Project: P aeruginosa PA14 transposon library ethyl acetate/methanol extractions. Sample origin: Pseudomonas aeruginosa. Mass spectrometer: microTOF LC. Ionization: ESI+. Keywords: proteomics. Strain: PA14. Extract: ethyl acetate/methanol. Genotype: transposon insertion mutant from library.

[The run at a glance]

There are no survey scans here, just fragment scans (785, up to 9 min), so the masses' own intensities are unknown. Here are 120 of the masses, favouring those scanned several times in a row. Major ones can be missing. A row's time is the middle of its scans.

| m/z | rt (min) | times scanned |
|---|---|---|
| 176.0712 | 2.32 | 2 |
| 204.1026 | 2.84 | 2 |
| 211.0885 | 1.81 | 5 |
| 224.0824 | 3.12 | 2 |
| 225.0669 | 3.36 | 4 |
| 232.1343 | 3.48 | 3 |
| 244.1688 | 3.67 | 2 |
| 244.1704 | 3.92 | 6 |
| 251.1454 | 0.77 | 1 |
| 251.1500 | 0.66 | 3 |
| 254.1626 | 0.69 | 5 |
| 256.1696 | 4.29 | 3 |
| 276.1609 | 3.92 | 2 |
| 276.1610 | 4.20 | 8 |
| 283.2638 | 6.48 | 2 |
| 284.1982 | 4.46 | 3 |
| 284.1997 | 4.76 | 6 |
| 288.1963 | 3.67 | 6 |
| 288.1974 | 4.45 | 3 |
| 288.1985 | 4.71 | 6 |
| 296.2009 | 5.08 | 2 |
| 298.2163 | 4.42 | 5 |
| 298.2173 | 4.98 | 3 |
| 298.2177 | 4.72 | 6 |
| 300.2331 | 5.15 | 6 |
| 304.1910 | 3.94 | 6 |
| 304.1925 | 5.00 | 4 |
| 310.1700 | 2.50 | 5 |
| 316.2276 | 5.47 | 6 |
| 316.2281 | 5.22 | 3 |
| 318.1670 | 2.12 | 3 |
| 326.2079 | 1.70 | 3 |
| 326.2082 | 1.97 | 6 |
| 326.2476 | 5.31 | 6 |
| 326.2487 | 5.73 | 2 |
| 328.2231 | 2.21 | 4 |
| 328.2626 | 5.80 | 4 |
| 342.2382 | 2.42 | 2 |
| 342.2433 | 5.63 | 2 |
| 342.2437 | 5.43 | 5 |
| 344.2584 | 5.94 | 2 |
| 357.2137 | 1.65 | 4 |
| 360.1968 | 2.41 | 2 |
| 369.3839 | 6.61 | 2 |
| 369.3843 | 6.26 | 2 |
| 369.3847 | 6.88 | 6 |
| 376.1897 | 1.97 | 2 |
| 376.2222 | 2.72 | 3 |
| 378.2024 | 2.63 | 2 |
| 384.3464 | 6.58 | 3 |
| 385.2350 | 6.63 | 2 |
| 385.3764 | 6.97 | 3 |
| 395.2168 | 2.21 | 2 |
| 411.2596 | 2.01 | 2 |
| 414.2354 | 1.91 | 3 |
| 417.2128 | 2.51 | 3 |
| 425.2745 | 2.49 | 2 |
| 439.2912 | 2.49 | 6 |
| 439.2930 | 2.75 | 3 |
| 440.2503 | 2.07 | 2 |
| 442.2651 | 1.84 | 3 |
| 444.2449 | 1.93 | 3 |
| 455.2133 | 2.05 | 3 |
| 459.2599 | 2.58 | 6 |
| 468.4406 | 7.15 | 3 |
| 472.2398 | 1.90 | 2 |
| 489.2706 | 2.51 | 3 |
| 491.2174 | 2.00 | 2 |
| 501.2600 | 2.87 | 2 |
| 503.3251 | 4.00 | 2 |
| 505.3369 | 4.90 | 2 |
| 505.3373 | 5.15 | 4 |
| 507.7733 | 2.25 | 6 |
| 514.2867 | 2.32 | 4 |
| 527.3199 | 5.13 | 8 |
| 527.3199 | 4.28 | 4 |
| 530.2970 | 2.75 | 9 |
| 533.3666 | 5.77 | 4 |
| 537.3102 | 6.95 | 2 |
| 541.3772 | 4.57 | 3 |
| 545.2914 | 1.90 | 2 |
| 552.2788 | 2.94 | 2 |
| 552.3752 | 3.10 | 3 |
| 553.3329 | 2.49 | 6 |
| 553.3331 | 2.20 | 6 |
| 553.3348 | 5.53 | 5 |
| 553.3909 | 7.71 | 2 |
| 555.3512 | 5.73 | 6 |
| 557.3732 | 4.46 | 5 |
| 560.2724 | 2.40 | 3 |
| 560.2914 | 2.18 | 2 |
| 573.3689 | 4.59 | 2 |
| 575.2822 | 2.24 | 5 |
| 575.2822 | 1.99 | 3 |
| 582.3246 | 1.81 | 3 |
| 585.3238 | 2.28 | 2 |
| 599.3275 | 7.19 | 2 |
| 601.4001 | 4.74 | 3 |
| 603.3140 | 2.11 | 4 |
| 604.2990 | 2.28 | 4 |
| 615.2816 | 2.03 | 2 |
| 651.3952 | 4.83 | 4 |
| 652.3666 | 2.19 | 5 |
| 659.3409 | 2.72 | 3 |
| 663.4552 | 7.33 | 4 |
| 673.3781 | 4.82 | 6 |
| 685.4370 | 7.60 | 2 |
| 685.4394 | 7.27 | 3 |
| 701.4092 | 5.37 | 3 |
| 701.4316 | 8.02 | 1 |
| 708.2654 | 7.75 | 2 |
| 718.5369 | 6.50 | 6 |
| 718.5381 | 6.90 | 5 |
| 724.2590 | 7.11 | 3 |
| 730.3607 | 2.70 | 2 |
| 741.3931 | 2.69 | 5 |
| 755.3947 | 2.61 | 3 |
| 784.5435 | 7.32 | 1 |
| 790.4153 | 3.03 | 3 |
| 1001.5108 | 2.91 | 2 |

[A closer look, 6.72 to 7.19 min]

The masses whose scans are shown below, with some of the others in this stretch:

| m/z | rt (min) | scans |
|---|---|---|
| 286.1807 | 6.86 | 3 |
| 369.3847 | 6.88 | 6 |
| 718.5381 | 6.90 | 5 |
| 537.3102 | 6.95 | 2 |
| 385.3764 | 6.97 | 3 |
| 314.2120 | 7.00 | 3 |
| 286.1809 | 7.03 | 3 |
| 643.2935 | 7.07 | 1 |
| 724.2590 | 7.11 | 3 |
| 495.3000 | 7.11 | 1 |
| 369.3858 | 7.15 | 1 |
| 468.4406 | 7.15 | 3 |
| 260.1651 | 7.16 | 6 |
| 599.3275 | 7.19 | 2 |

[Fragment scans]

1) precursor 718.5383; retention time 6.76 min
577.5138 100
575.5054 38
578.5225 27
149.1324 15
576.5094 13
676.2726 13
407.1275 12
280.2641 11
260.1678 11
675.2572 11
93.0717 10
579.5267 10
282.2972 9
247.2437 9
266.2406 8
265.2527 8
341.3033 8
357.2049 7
Probably PE 34:1, C39H76NO8P, as [M+H]+.
Fragment ions: 93.0717 = C7H9+; 149.1324 = C11H17+; 247.2437 = C18H31+; 265.2527 = C18H33O+; 280.2641 = C18H34NO+; 341.3033 = C21H41O3+; 575.5054 = C37H67O4+; 578.5225 = C33H73NO4P+

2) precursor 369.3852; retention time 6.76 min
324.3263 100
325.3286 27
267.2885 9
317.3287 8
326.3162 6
C23H49N2O+; most likely C23H48N2O as [M+H]+. No structure assigned.
Candidates for C23H48N2O [M+H]+, with the chance of each: Stearamidopropyl dimethylamine, CCCCCCCCCCCCCCCCCC(=O)NCCCN(C)C (41%); N-[3-(dimethylamino)propyl]-16-methylheptadecanamide, CC(C)CCCCCCCCCCCCCCC(=O)NCCCN(C)C (16%); N-[1-(dimethylamino)propan-2-yl]octadecanamide, CCCCCCCCCCCCCCCCCC(=O)NC(C)CN(C)C (4%); not listed (39%)
Fragment ions: 324.3263 = C21H42NO+

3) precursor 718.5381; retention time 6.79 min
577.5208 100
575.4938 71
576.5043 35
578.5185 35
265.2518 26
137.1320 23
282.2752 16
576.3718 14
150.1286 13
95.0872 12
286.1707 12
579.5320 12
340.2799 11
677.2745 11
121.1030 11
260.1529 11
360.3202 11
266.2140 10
C39H77NO8P+; most likely C39H76NO8P as [M+H]+. No structure assigned. Likely class: Glycerophospholipids.
Fragment ions: 95.0872 = C7H11+; 121.1030 = C9H13+; 137.1320 = C10H17+; 150.1286 = C10H16N+; 265.2518 = C18H33O+; 266.2140 = C16H28NO2+; 576.3718 = C29H55NO8P+; 577.5208 = C37H69O4+

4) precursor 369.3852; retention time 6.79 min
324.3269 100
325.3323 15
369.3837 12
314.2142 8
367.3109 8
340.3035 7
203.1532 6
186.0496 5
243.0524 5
Tentative composition C23H49N2O+.
Candidates for C23H48N2O [M+H]+, with the chance of each: Stearamidopropyl dimethylamine, CCCCCCCCCCCCCCCCCC(=O)NCCCN(C)C (21%); N-[3-(dimethylamino)propyl]-16-methylheptadecanamide, CC(C)CCCCCCCCCCCCCCC(=O)NCCCN(C)C (11%); not listed (68%)
Fragment ions: 324.3269 = C21H42NO+; 369.3837 = C23H49N2O+ (precursor)

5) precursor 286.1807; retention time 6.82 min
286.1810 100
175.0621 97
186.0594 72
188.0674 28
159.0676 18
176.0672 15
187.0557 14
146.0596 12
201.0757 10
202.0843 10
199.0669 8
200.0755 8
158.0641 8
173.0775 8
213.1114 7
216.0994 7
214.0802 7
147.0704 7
Tentative composition C18H24NO2+. This scan alone may not settle the call.

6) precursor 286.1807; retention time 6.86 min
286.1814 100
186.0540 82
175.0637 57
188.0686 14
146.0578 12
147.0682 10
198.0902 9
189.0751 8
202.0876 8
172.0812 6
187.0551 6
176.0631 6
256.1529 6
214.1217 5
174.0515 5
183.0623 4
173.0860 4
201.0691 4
Reads as calcium adduct ion (CaC15H29NNa+).

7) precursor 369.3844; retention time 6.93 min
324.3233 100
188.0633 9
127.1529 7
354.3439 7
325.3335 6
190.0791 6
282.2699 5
[M+H]+ of C23H48N2O; a weak lead is Stearamidopropyl dimethylamine, CCCCCCCCCCCCCCCCCC(=O)NCCCN(C)C or something close to it. Likely class: Fatty Acyls.
Fragment ions: 324.3233 = C21H42NO+

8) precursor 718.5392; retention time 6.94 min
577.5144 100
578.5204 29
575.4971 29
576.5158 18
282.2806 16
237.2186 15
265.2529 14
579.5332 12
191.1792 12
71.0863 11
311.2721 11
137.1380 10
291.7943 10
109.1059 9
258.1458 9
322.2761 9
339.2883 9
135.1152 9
C39H77NO8P+; most likely C39H76NO8P as [M+H]+. No structure assigned. Likely class: Glycerophospholipids.
Fragment ions: 71.0863 = C5H11+; 135.1152 = C10H15+; 191.1792 = C14H23+; 237.2186 = C16H29O+; 265.2529 = C18H33O+; 282.2806 = C18H36NO+; 311.2721 = C23H35+; 322.2761 = C20H36NO2+; 339.2883 = C21H39O3+

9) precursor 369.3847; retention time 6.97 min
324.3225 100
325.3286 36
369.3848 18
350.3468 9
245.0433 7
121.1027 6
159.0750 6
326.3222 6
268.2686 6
[M+H]+ of C23H48N2O; a weak lead is Stearamidopropyl dimethylamine, CCCCCCCCCCCCCCCCCC(=O)NCCCN(C)C or something close to it. This scan alone may not settle the call.
Fragment ions: 121.1027 = C9H13+; 324.3225 = C21H42NO+; 369.3848 = C23H49N2O+ (precursor)

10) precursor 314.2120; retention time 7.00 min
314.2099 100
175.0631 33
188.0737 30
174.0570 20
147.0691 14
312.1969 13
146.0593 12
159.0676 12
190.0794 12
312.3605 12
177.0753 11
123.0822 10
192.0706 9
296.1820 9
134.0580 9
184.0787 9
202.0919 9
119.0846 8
C20H28NO2+; most likely C20H27NO2 as [M+H]+. No structure assigned.

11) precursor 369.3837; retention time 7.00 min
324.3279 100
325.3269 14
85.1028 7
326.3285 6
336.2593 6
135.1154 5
[M+H]+ of C23H48N2O; a weak lead is Stearamidopropyl dimethylamine, CCCCCCCCCCCCCCCCCC(=O)NCCCN(C)C or something close to it. Likely class: Fatty Acyls.
Fragment ions: 85.1028 = C6H13+; 135.1154 = C10H15+; 324.3279 = C21H42NO+

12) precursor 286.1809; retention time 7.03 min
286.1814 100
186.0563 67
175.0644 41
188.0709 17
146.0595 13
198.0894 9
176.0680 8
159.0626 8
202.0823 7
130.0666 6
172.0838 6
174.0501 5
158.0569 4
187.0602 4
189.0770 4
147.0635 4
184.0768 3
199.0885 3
Reads as calcium adduct ion (CaC15H29NNa+).

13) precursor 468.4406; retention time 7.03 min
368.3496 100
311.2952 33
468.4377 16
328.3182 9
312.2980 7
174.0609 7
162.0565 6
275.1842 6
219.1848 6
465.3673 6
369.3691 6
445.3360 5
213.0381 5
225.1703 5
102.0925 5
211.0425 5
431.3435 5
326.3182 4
[M+H]+ of C29H57NO3; probably CCCCCCCCCCCCCCCCCC(=O)OCCN1C(C)(C)CC(O)CC1(C)C or a near isomer. Likely class: Fatty Acyls.
Fragment ions: 102.0925 = C5H12NO+; 311.2952 = C20H39O2+; 328.3182 = C20H42NO2+; 368.3496 = C23H46NO2+; 369.3691 = C24H49O2+; 468.4377 = C29H58NO3+ (precursor)

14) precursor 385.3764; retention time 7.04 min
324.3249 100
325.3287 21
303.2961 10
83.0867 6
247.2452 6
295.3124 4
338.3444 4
Tentative composition C23H49N2O2+. This scan alone may not settle the call.
Candidates for C23H48N2O2 [M+H]+, with the chance of each: N,N-dimethyl-3-(octadecanoylamino)propan-1-amine oxide, CCCCCCCCCCCCCCCCCC(=O)NCCC[N+](C)(C)[O-] (26%); not listed (74%)
Fragment ions: 83.0867 = C6H11+; 295.3124 = C19H39N2+; 324.3249 = C21H42NO+; 338.3444 = C22H44NO+

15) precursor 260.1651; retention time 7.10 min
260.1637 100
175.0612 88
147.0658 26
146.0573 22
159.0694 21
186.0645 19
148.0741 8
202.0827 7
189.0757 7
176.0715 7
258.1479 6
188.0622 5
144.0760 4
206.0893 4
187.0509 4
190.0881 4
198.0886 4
[M+H]+ of C16H21NO2; best candidate, uncertain: 2-heptyl-3-hydroxy-4(1H)-Quinolone, CCCCCCCc1nc2ccccc2c(O)c1O.
Candidates for C16H21NO2 [M+H]+, with the chance of each: 2-heptyl-3-hydroxy-4(1H)-Quinolone, CCCCCCCc1nc2ccccc2c(O)c1O (50%); not listed (50%)
Fragment ions: 148.0741 = C9H10NO+; 176.0715 = C10H10NO2+; 190.0881 = C11H12NO2+; 260.1637 = C16H22NO2+ (precursor)

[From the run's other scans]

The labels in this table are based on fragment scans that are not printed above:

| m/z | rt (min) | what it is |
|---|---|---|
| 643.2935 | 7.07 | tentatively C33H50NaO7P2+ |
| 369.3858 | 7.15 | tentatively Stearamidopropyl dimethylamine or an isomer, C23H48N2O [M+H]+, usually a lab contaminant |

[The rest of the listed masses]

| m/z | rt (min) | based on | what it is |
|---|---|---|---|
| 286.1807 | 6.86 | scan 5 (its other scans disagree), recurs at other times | tentatively C18H24NO2+ (perhaps background, or a peak's tail) |
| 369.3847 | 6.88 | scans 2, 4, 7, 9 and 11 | tentatively Stearamidopropyl dimethylamine or an isomer, C23H48N2O [M+H]+, usually a lab contaminant |
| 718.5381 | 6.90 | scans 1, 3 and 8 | likely PE 34:1, C39H76NO8P [M+H]+ |
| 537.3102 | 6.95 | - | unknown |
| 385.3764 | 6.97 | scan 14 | tentatively C23H49N2O2+ |
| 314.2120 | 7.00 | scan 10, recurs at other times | probably C20H27NO2 [M+H]+ (perhaps background, or a peak's tail) |
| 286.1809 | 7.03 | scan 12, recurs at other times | probably a calcium adduct ion (perhaps background, or a peak's tail) |
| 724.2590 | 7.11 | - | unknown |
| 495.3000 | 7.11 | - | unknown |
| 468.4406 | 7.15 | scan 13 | likely CCCCCCCCCCCCCCCCCC(=O)OCCN1C(C)(C)CC(O)CC1(C)C or an isomer, C29H57NO3 [M+H]+, usually a lab contaminant |
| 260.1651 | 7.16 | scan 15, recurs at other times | tentatively 2-heptyl-3-hydroxy-4(1H)-Quinolone, C16H21NO2 [M+H]+ (perhaps background, or a peak's tail) |
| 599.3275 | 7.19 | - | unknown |